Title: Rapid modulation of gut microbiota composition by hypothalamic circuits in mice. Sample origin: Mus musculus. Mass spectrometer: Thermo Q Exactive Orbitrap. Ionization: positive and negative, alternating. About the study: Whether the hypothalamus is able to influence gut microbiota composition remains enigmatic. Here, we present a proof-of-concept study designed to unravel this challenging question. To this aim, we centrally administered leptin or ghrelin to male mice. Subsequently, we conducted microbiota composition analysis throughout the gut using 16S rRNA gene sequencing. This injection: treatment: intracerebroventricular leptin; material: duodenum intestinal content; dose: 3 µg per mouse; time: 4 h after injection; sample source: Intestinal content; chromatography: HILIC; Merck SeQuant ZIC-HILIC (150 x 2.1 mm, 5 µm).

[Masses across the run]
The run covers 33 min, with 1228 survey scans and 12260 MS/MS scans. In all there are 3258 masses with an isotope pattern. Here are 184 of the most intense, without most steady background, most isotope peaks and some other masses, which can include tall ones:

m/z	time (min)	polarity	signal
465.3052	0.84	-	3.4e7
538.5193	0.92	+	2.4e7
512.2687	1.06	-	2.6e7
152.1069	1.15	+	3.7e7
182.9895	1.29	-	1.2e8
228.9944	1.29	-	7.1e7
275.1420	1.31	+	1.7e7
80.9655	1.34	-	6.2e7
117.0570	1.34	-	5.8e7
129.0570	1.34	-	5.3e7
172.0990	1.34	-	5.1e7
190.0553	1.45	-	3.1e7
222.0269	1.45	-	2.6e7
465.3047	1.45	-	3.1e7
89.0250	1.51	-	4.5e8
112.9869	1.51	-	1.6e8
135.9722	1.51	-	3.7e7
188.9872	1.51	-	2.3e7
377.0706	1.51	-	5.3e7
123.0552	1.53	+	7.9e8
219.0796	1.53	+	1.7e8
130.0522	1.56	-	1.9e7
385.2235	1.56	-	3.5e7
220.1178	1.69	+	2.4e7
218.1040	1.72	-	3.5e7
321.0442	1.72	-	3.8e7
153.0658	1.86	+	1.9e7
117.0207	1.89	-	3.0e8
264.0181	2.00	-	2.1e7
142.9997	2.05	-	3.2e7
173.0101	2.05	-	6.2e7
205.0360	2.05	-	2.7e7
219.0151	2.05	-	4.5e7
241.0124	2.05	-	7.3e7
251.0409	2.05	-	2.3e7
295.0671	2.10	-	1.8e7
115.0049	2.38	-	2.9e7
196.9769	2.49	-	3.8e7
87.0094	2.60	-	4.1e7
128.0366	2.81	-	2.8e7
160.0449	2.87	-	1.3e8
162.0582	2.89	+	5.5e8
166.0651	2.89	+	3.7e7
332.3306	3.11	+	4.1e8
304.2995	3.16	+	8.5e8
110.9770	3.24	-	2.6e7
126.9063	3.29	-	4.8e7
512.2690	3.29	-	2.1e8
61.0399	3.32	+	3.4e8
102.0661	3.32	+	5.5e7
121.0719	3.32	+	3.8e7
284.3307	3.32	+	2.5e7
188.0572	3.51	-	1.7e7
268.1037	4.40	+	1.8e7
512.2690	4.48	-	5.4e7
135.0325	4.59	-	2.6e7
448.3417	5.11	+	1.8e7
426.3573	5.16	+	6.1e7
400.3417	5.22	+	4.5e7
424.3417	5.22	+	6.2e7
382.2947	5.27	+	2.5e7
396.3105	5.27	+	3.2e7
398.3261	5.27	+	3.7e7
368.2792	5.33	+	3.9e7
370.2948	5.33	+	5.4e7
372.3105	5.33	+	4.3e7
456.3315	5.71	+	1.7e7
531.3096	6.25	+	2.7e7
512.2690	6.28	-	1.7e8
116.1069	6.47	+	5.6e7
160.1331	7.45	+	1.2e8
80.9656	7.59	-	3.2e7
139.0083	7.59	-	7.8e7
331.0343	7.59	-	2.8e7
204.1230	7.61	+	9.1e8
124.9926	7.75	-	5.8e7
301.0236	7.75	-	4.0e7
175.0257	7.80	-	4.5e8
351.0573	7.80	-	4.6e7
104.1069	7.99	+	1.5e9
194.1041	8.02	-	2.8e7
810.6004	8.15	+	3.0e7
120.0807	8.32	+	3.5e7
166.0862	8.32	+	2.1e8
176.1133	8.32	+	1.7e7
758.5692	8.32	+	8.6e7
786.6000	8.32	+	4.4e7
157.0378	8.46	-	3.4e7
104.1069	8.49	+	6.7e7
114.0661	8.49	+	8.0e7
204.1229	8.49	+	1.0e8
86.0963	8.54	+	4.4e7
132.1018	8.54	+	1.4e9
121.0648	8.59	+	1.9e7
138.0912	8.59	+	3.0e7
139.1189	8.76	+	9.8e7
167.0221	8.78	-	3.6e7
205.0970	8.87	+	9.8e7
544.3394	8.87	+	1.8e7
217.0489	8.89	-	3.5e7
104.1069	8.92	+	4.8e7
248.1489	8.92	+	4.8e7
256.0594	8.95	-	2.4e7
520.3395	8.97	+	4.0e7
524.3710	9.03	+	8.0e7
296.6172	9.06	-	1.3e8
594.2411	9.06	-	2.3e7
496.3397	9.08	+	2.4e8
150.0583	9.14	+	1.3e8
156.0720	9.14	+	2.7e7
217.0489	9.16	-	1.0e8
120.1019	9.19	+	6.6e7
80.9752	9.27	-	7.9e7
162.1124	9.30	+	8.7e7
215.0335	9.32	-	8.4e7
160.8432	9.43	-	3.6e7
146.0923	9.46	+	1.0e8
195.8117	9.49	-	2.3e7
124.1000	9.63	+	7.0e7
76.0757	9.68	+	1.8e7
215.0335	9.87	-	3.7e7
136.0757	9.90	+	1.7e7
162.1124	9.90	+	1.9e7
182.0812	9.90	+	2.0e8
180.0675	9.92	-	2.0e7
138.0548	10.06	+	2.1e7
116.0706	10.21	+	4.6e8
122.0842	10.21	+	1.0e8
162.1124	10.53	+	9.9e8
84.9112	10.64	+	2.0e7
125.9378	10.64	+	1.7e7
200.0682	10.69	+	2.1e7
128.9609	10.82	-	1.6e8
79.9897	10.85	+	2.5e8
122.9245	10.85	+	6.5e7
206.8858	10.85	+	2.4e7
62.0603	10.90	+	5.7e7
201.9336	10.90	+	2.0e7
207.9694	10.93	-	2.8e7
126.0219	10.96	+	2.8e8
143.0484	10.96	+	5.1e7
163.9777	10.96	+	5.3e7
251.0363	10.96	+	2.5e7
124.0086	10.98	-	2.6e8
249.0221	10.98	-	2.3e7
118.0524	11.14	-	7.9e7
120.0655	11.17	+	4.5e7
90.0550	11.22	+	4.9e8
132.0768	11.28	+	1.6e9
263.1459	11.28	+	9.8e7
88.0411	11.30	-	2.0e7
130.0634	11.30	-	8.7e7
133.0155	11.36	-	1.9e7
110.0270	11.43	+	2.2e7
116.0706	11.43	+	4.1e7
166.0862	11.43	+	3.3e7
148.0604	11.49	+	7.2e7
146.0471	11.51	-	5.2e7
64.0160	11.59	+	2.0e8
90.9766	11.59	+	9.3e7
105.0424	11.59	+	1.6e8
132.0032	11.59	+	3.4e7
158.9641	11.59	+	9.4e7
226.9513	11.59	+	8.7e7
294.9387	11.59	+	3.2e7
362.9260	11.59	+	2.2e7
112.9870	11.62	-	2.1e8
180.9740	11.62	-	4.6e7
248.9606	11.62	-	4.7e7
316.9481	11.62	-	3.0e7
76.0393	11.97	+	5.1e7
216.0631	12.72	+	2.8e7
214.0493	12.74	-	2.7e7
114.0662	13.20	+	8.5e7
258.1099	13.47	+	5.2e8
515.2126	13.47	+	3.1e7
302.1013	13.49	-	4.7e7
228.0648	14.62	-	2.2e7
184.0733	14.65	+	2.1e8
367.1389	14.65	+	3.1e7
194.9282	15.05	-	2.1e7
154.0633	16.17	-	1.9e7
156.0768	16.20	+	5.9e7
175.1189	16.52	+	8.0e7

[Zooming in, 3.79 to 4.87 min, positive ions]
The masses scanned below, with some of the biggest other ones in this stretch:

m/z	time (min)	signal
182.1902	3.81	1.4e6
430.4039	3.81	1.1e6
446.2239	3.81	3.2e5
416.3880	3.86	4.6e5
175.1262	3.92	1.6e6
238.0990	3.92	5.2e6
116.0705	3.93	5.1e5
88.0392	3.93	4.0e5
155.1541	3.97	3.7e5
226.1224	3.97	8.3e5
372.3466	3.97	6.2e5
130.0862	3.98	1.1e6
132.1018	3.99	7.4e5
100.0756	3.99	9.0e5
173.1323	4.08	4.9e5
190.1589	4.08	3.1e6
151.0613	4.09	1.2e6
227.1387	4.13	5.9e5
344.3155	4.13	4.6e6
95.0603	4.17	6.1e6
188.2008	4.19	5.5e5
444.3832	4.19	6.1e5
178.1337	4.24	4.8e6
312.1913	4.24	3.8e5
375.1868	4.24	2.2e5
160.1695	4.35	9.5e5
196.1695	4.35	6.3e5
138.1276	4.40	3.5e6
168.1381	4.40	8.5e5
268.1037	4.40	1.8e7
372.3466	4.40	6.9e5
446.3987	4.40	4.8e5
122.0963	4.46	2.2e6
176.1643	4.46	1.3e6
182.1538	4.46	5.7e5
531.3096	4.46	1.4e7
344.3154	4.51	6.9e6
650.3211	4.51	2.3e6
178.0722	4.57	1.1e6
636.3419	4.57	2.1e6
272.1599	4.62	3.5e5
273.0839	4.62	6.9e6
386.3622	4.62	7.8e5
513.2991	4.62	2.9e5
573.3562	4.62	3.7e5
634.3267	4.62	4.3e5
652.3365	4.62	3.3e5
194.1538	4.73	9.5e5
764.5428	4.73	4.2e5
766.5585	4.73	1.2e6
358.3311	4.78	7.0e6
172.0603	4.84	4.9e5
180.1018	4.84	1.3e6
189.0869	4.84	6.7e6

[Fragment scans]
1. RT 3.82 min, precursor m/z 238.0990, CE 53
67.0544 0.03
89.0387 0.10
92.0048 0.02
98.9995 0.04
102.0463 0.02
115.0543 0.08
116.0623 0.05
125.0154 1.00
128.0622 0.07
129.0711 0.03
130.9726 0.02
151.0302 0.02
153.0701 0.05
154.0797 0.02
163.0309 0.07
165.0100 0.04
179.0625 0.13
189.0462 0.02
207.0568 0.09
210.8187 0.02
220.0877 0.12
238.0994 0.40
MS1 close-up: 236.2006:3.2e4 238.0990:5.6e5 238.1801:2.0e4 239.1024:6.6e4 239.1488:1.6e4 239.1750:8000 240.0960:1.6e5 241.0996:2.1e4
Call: Ion formula C13H17ClNO+; adduct and structure open. Likely class: Benzene and substituted derivatives.
Peak formulas, by exact mass:
- m/z 89.0387 C7H5+
- m/z 98.9995 C5H4Cl+
- m/z 115.0543 C9H7+
- m/z 125.0154 C7H6Cl+
- m/z 163.0309 C10H8Cl+ (C3H9NO lost)
- m/z 165.0100 C9H6ClO+ (C4H11N lost)
- m/z 179.0625 C11H12Cl+ (C2H5NO lost)
- m/z 207.0568 C12H12ClO+ (CH5N lost)
- m/z 238.0994 C13H17ClNO+ (precursor)

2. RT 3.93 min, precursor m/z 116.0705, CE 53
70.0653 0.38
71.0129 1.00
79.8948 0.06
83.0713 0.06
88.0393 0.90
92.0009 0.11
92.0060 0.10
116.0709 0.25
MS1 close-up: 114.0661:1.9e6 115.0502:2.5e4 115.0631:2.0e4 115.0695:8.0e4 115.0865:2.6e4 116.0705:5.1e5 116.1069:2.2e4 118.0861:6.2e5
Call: C5H10NO2+; most likely C5H9NO2 as [M+H]+. No structure assigned.
Peak formulas, by exact mass:
- m/z 70.0653 C4H8N+ (CH2O2 lost)
- m/z 71.0129 C3H3O2+ (C2H7N lost)
- m/z 88.0393 C3H6NO2+ (C2H4 lost)
- m/z 116.0709 C5H10NO2+ (precursor)

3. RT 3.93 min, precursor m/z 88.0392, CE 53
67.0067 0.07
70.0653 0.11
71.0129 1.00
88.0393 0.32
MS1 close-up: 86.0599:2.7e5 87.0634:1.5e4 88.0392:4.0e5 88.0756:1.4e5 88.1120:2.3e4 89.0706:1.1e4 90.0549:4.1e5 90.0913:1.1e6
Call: Ion formula C3H6NO2+; adduct and structure open.
Peak formulas, by exact mass:
- m/z 71.0129 C3H3O2+ (NH3 lost)
- m/z 88.0393 C3H6NO2+ (precursor)

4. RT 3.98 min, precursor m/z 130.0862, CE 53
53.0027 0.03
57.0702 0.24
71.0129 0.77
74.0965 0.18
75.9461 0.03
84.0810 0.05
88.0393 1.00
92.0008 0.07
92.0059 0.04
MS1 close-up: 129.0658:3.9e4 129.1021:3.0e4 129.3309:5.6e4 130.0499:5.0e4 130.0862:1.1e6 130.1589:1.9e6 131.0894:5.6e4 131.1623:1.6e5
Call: C6H12NO2+; most likely C6H11NO2 as [M+H]+. No structure assigned.
Chance of each structure for C6H11NO2 [M+H]+:
- CC(C)NC(=O)C=CO (in silico) (0.09)
- 3-propoxyprop-2-enamide, CCCOC=CC(N)=O (0.03)
- 3-hydroxy-N-propylprop-2-enamide, CCCNC(=O)C=CO (0.03)
- not listed (0.85)
Peak formulas, by exact mass:
- m/z 57.0702 C4H9+ (C2H3NO2 lost)
- m/z 71.0129 C3H3O2+ (C3H9N lost)
- m/z 74.0965 C4H12N+ (C2O2 lost)
- m/z 84.0810 C5H10N+ (CH2O2 lost)
- m/z 88.0393 C3H6NO2+ (C3H6 lost)

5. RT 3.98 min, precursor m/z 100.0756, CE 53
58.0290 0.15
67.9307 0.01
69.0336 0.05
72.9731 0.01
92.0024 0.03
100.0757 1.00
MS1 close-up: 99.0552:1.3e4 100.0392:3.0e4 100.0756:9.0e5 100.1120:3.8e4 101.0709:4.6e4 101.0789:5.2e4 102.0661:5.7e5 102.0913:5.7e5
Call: Ion formula C5H10NO+; adduct and structure open.
Chance of each structure for C5H11NO2 [M+H-H2O]+:
- Methyl 4-aminobutyrate, COC(=O)CCCN (0.12)
- not listed (0.88)
Peak formulas, by exact mass:
- m/z 58.0290 C2H4NO+ (C3H6 lost)
- m/z 69.0336 C4H5O+ (CH5N lost)
- m/z 100.0757 C5H10NO+ (precursor)

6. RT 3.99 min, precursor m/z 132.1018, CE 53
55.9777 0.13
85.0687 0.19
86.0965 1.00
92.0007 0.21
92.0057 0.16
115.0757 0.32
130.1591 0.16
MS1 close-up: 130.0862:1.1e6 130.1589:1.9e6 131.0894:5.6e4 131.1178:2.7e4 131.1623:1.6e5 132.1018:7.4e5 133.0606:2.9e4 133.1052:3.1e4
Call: C6H14NO2+; most likely C6H13NO2 as [M+H]+. No structure assigned. Likely class: Carboxylic acids and derivatives.
Chance of each structure for C6H13NO2 [M+H]+:
- Isoleucine, CCC(C)C(N)C(=O)O (0.14)
- (2-amino-3-methylbutan-2-yl) formate, CC(C)C(C)(N)OC=O (0.03)
- not listed (0.83)
Peak formulas, by exact mass:
- m/z 86.0965 C5H12N+ (CH2O2 lost)
- m/z 115.0757 C6H11O2+ (NH3 lost)

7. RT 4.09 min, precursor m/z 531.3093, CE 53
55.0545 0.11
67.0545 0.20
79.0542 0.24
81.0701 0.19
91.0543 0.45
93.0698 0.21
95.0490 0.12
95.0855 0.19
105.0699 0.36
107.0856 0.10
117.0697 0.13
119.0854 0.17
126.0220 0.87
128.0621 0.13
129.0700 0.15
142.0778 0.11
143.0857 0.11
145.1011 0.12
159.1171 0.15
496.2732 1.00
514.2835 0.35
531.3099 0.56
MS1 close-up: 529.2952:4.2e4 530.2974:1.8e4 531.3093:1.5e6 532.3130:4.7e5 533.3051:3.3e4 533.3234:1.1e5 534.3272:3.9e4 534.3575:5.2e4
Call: Best ion formula, uncertain: C26H47N2O7S+. This ion alone may not settle the call.
Peak formulas, by exact mass:
- m/z 55.0545 C4H7+
- m/z 67.0545 C5H7+
- m/z 79.0542 C6H7+
- m/z 81.0701 C6H9+
- m/z 91.0543 C7H7+
- m/z 93.0698 C7H9+
- m/z 95.0490 C6H7O+
- m/z 95.0855 C7H11+
- m/z 105.0699 C8H9+
- m/z 107.0856 C8H11+
- m/z 117.0697 C9H9+
- m/z 119.0854 C9H11+
- m/z 126.0220 C2H8NO3S+
- m/z 128.0621 C10H8+•
- m/z 129.0700 C10H9+
- m/z 142.0778 C11H10+•
- m/z 143.0857 C11H11+
- m/z 145.1011 C11H13+
- m/z 159.1171 C12H15+
- m/z 496.2732 C26H42NO6S+ (H2O + NH3 lost)
- m/z 514.2835 C26H44NO7S+ (NH3 lost)
- m/z 531.3099 C26H47N2O7S+ (precursor)

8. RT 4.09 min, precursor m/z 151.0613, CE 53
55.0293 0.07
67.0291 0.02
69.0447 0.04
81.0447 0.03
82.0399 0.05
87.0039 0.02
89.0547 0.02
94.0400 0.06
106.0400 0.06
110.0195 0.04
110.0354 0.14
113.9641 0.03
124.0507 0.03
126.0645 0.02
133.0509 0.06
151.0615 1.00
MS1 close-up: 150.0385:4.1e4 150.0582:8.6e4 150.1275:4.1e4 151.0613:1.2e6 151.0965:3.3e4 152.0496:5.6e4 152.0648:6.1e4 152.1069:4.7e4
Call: Ion formula C6H7N4O+; adduct and structure open. Likely class: Imidazopyrimidines.
Peak formulas, by exact mass:
- m/z 55.0293 C2H3N2+ (C4H4N2O lost)
- m/z 67.0291 C3H3N2+ (C3H4N2O lost)
- m/z 69.0447 C3H5N2+ (C3H2N2O lost)
- m/z 81.0447 C4H5N2+ (C2H2N2O lost)
- m/z 82.0399 C3H4N3+ (C3H3NO lost)
- m/z 94.0400 C4H4N3+ (C2H3NO lost)
- m/z 106.0400 C5H4N3+ (CH3NO lost)
- m/z 110.0354 C4H4N3O+ (C2H3N lost)
- m/z 124.0507 C5H6N3O+ (HCN lost)
- m/z 133.0509 C6H5N4+ (H2O lost)
- m/z 151.0615 C6H7N4O+ (precursor)

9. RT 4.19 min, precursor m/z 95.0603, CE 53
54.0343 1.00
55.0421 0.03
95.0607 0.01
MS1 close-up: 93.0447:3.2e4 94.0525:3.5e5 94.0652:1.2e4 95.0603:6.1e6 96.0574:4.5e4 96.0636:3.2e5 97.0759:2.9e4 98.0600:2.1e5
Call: Ion formula C5H7N2+; adduct and structure open.
Peak formulas, by exact mass:
- m/z 54.0343 C3H4N+ (C2H3N lost)
- m/z 95.0607 C5H7N2+ (precursor)

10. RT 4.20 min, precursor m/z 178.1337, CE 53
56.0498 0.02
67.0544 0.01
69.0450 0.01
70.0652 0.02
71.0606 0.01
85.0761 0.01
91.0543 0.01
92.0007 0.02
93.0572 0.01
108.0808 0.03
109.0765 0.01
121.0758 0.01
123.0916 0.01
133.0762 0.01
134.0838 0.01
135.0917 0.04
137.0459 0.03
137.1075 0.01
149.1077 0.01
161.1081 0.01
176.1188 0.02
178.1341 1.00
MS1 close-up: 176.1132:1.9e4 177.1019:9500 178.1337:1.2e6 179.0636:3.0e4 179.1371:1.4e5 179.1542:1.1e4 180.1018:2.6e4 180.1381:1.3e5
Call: Ion formula C10H16N3+; adduct and structure open.
Peak formulas, by exact mass:
- m/z 56.0498 C3H6N+
- m/z 67.0544 C5H7+
- m/z 69.0450 C3H5N2+
- m/z 70.0652 C4H8N+
- m/z 71.0606 C3H7N2+
- m/z 85.0761 C4H9N2+ (C6H7N lost)
- m/z 91.0543 C7H7+ (C3H9N3 lost)
- m/z 93.0572 C6H7N+•
- m/z 108.0808 C7H10N+ (C3H6N2 lost)
- m/z 109.0765 C6H9N2+ (C4H7N lost)
- m/z 121.0758 C7H9N2+ (C3H7N lost)
- m/z 123.0916 C7H11N2+ (C3H5N lost)
- m/z 133.0762 C8H9N2+ (C2H7N lost)
- m/z 134.0838 C8H10N2+•
- m/z 135.0917 C8H11N2+ (C2H5N lost)
- m/z 137.1075 C8H13N2+ (C2H3N lost)
- m/z 149.1077 C9H13N2+ (CH3N lost)
- m/z 161.1081 C10H13N2+ (NH3 lost)
- m/z 178.1341 C10H16N3+ (precursor)

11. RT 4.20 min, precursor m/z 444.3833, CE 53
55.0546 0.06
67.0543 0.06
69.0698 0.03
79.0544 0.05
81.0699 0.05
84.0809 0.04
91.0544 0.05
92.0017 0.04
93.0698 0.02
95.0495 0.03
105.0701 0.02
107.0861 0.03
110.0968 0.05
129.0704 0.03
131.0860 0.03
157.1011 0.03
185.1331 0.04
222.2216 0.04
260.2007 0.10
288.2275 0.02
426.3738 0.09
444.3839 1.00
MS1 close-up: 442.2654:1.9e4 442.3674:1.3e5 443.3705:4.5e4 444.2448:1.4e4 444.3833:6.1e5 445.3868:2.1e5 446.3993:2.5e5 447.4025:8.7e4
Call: Ion formula C29H50NO2+; adduct and structure open.
Peak formulas, by exact mass:
- m/z 55.0546 C4H7+
- m/z 67.0543 C5H7+
- m/z 69.0698 C5H9+
- m/z 79.0544 C6H7+
- m/z 81.0699 C6H9+
- m/z 84.0809 C5H10N+
- m/z 91.0544 C7H7+
- m/z 93.0698 C7H9+
- m/z 95.0495 C6H7O+
- m/z 105.0701 C8H9+
- m/z 107.0861 C8H11+
- m/z 110.0968 C7H12N+
- m/z 129.0704 C10H9+
- m/z 131.0860 C10H11+
- m/z 157.1011 C12H13+
- m/z 185.1331 C14H17+
- m/z 222.2216 C15H28N+
- m/z 260.2007 C17H26NO+
- m/z 426.3738 C29H48NO+ (H2O lost)
- m/z 444.3839 C29H50NO2+ (precursor)

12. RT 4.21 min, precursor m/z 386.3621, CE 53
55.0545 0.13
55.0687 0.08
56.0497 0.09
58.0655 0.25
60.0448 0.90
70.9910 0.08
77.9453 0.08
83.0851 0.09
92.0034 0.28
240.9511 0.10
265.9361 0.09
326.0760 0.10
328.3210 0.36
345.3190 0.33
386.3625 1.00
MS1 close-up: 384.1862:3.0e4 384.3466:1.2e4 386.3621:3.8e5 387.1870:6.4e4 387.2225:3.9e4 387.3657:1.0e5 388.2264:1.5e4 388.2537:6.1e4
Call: Small ions: 83.0851 C6H11+, 60.0448 C2H6NO+, 58.0655 C3H8N+, 56.0497 C3H6N+, 55.0545 C4H7+. No confident formula. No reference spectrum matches.

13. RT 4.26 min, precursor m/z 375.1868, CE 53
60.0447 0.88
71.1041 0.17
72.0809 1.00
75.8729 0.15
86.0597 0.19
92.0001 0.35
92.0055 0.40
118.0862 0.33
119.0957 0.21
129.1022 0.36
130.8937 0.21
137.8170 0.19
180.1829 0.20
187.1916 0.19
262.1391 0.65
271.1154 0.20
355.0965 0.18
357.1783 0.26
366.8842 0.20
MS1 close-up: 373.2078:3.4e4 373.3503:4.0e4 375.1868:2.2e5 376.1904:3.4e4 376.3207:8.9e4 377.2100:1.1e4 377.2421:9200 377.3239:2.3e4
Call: Small ions: 129.1022 C6H13N2O+, 118.0862 C5H12NO2+, 86.0597 C4H8NO+, 72.0809 C4H10N+, 60.0447 C2H6NO+. No confident formula. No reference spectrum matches.

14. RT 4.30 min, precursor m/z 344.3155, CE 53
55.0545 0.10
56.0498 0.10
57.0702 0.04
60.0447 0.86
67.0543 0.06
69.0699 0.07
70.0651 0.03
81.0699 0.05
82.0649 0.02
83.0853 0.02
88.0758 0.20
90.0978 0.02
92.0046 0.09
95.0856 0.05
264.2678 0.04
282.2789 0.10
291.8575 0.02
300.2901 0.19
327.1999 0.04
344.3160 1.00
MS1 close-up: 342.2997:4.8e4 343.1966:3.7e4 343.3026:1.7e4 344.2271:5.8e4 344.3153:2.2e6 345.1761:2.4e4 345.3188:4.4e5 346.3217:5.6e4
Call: Best ion formula, uncertain: C20H42NO3+.
Chance of each structure for C20H41NO3 [M+H]+:
- 4-(hydroxymethyl)-2-methyl-6-tetradecyl-1,3-oxazinan-5-ol, CCCCCCCCCCCCCCC1OC(C)NC(CO)C1O (0.07)
- not listed (0.93)
Peak formulas, by exact mass:
- m/z 55.0545 C4H7+
- m/z 56.0498 C3H6N+
- m/z 57.0702 C4H9+
- m/z 60.0447 C2H6NO+
- m/z 67.0543 C5H7+
- m/z 69.0699 C5H9+
- m/z 81.0699 C6H9+
- m/z 88.0758 C4H10NO+
- m/z 95.0856 C7H11+
- m/z 282.2789 C18H36NO+ (C2H6O2 lost)
- m/z 300.2901 C18H38NO2+ (C2H4O lost)
- m/z 344.3160 C20H42NO3+ (precursor)

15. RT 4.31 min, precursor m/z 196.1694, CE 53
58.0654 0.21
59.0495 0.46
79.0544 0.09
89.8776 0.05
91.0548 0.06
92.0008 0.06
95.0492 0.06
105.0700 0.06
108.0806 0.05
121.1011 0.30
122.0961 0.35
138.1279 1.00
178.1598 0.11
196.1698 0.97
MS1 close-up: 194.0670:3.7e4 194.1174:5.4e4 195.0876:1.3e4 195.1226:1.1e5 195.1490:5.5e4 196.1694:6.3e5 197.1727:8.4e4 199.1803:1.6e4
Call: Ion formula C12H22NO+; adduct and structure open.
Peak formulas, by exact mass:
- m/z 58.0654 C3H8N+
- m/z 59.0495 C3H7O+
- m/z 79.0544 C6H7+
- m/z 91.0548 C7H7+
- m/z 95.0492 C6H7O+
- m/z 105.0700 C8H9+
- m/z 108.0806 C7H10N+ (C5H12O lost)
- m/z 121.1011 C9H13+ (C3H9NO lost)
- m/z 122.0961 C8H12N+ (C4H10O lost)
- m/z 138.1279 C9H16N+ (C3H6O lost)
- m/z 178.1598 C12H20N+ (H2O lost)
- m/z 196.1698 C12H22NO+ (precursor)

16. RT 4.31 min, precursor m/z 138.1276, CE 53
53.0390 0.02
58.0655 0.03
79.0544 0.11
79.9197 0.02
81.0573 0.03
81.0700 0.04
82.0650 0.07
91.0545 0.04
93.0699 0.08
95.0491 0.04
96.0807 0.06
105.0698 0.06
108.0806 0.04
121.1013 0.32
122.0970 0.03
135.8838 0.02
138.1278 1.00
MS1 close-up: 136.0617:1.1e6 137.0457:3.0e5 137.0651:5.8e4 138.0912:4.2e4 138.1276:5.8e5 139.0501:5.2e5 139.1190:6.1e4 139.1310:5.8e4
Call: Ion formula C9H16N+; adduct and structure open.
Peak formulas, by exact mass:
- m/z 53.0390 C4H5+ (C5H11N lost)
- m/z 58.0655 C3H8N+ (C6H8 lost)
- m/z 79.0544 C6H7+ (C3H9N lost)
- m/z 81.0700 C6H9+ (C3H7N lost)
- m/z 82.0650 C5H8N+ (C4H8 lost)
- m/z 93.0699 C7H9+ (C2H7N lost)
- m/z 96.0807 C6H10N+ (C3H6 lost)
- m/z 108.0806 C7H10N+ (C2H6 lost)
- m/z 121.1013 C9H13+ (NH3 lost)
- m/z 122.0970 C8H12N+ (CH4 lost)
- m/z 138.1278 C9H16N+ (precursor)

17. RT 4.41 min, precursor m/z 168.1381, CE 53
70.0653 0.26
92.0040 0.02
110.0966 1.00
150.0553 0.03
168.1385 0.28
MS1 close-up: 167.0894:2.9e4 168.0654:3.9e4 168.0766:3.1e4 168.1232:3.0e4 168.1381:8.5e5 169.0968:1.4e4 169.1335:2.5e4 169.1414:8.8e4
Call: Ion formula C10H18NO+; adduct and structure open.
Peak formulas, by exact mass:
- m/z 70.0653 C4H8N+ (C6H10O lost)
- m/z 110.0966 C7H12N+ (C3H6O lost)
- m/z 168.1385 C10H18NO+ (precursor)

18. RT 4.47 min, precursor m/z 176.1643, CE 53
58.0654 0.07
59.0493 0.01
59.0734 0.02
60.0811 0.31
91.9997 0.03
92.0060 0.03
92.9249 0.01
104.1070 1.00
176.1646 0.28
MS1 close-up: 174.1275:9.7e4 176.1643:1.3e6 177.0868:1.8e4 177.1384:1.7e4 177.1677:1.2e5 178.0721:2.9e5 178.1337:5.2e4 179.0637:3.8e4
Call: Ion formula C9H22NO2+; adduct and structure open.
Peak formulas, by exact mass:
- m/z 58.0654 C3H8N+
- m/z 60.0811 C3H10N+
- m/z 104.1070 C5H14NO+ (C4H8O lost)
- m/z 176.1646 C9H22NO2+ (precursor)

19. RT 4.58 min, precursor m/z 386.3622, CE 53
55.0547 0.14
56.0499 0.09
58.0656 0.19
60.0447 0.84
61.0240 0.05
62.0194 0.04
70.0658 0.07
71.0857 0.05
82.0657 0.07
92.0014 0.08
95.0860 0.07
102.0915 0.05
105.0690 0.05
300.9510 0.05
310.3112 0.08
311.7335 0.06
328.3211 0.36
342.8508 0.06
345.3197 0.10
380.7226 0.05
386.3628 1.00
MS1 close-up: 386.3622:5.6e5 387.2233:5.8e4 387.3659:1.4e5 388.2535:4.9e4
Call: Candidate ion formulas, none certain: C23H48NO3+ 0.78. The first would be C23H47NO3 as [M+H]+. Assuming C23H48NO3+: assigned product ions: 328.3211 C20H42NO2+, 310.3112 C20H40NO+, 105.0690 C8H9+, 102.0915 C5H12NO+, 95.0860 C7H11+, 82.0657 C5H8N+, 71.0857 C5H11+, 70.0658 C4H8N+, 60.0447 C2H6NO+, 58.0656 C3H8N+, 56.0499 C3H6N+, 55.0547 C4H7+. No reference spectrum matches.

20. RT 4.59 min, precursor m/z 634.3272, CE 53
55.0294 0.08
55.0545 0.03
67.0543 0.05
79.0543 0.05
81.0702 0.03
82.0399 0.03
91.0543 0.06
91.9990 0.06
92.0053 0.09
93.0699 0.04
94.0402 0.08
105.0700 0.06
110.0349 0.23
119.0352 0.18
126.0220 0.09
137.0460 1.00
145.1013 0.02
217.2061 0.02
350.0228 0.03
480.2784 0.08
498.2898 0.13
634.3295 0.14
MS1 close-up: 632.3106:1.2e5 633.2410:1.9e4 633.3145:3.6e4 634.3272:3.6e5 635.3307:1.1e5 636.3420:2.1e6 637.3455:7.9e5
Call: Small ions: 137.0460 C5H5N4O+, 119.0352 C5H3N4+, 110.0349 C4H4N3O+, 105.0700 C8H9+, 94.0402 C4H4N3+, 91.0543 C7H7+, 55.0294 C2H3N2+. No confident formula. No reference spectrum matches.

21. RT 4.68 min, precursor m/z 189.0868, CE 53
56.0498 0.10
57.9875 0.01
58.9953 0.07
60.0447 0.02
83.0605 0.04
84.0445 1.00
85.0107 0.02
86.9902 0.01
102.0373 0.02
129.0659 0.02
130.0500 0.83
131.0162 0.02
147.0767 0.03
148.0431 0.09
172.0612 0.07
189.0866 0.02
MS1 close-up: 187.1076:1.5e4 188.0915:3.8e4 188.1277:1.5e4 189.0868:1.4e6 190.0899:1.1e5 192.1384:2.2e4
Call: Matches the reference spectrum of Aceglutamide. Formula C7H12N2O4, ion [M+H]+, structure CC(O)=NC(CCC(=N)O)C(=O)O.
Peak formulas, by exact mass:
- m/z 56.0498 C3H6N+
- m/z 60.0447 C2H6NO+
- m/z 84.0445 C4H6NO+
- m/z 129.0659 C5H9N2O2+ (C2H4O2 lost)
- m/z 130.0500 C5H8NO3+ (C2H5NO lost)
- m/z 172.0612 C7H10NO4+ (NH3 lost)
- m/z 189.0866 C7H13N2O4+ (precursor)

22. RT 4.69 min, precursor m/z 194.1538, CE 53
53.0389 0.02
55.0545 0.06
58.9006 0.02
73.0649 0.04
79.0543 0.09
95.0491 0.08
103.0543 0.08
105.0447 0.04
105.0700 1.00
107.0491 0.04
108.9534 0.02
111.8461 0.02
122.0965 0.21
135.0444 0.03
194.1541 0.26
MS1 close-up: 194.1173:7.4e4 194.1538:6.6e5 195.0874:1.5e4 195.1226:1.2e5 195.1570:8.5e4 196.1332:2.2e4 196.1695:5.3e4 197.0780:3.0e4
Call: C12H20NO+; most likely C12H19NO as [M+H]+. No structure assigned. Likely class: Benzene and substituted derivatives.
Chance of each structure for C12H19NO [M+H]+:
- 2-methyl-2-(2-phenylethylamino)propan-1-ol, CC(C)(CO)NCCc1ccccc1 (in silico) (0.16)
- not listed (0.84)
Peak formulas, by exact mass:
- m/z 55.0545 C4H7+
- m/z 73.0649 C4H9O+
- m/z 79.0543 C6H7+
- m/z 95.0491 C6H7O+ (C6H13N lost)
- m/z 103.0543 C8H7+
- m/z 105.0700 C8H9+ (C4H11NO lost)
- m/z 107.0491 C7H7O+ (C5H13N lost)
- m/z 122.0965 C8H12N+ (C4H8O lost)
- m/z 194.1541 C12H20NO+ (precursor)

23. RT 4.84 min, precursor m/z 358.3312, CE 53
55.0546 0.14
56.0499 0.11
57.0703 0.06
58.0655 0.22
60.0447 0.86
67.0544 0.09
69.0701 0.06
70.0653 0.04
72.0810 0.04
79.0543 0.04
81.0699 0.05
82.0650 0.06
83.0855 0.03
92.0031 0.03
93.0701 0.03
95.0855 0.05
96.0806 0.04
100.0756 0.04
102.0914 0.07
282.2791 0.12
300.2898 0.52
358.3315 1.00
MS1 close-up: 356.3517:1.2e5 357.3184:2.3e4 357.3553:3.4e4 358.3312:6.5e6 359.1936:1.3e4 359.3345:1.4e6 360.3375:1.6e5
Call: C21H44NO3+; most likely C21H43NO3 as [M+H]+. No structure assigned.
Peak formulas, by exact mass:
- m/z 55.0546 C4H7+
- m/z 56.0499 C3H6N+
- m/z 57.0703 C4H9+
- m/z 58.0655 C3H8N+
- m/z 60.0447 C2H6NO+
- m/z 67.0544 C5H7+
- m/z 69.0701 C5H9+
- m/z 70.0653 C4H8N+
- m/z 72.0810 C4H10N+
- m/z 79.0543 C6H7+
- m/z 81.0699 C6H9+
- m/z 82.0650 C5H8N+
- m/z 95.0855 C7H11+
- m/z 96.0806 C6H10N+
- m/z 100.0756 C5H10NO+
- m/z 102.0914 C5H12NO+
- m/z 282.2791 C18H36NO+ (C3H8O2 lost)
- m/z 300.2898 C18H38NO2+ (C3H6O lost)
- m/z 358.3315 C21H44NO3+ (precursor)

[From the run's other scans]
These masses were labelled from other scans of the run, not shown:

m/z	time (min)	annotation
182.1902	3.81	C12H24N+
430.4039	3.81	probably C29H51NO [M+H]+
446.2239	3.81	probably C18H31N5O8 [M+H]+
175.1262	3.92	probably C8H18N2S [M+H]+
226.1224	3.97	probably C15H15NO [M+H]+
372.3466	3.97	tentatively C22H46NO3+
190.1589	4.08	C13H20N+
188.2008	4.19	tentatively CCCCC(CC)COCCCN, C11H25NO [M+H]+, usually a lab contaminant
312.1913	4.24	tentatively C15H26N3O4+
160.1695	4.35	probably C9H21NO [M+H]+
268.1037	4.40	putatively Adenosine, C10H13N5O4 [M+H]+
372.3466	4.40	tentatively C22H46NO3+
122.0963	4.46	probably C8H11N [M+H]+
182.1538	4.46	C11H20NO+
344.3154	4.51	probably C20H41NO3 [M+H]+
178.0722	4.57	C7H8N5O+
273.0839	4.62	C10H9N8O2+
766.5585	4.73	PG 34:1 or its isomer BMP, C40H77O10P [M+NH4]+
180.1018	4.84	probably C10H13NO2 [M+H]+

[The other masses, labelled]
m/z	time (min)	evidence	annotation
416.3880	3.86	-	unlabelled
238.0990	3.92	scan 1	C13H17ClNO+
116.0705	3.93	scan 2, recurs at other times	probably C5H9NO2 [M+H]+ (perhaps background, or a peak's tail)
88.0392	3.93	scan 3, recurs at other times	C3H6NO2+ (perhaps background, or a peak's tail)
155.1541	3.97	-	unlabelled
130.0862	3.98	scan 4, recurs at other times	probably C6H11NO2 [M+H]+ (perhaps background, or a peak's tail)
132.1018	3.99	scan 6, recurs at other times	probably C6H13NO2 [M+H]+ (perhaps background, or a peak's tail)
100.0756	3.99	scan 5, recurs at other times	C5H10NO+ (perhaps background, or a peak's tail)
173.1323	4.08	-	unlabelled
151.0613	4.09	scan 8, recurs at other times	C6H7N4O+ (perhaps background, or a peak's tail)
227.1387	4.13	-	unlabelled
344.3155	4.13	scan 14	tentatively C20H42NO3+
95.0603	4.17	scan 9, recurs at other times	C5H7N2+ (perhaps background, or a peak's tail)
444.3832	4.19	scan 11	C29H50NO2+
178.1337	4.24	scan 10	C10H16N3+
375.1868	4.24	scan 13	unlabelled
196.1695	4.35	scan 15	C12H22NO+
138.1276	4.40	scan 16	C9H16N+
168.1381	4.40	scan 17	C10H18NO+
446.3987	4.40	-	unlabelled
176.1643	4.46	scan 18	C9H22NO2+
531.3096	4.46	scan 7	tentatively C26H47N2O7S+
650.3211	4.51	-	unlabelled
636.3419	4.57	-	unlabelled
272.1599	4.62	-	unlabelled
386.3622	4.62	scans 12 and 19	unlabelled
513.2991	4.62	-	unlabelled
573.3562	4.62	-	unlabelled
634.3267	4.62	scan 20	unlabelled
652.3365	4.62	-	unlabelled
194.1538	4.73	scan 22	probably C12H19NO [M+H]+
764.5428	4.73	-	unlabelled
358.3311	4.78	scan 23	probably C21H43NO3 [M+H]+
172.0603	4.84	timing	probably [M+H-NH3]+ of the molecule that gives 189.0869 (putatively Aceglutamide)
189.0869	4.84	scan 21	putatively Aceglutamide, C7H12N2O4 [M+H]+

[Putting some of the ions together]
- At 4.84 min, 2 masses probably come from one molecule, putatively Aceglutamide (C7H12N2O4): 189.0869 [M+H]+ and 172.0603 [M+H-NH3]+.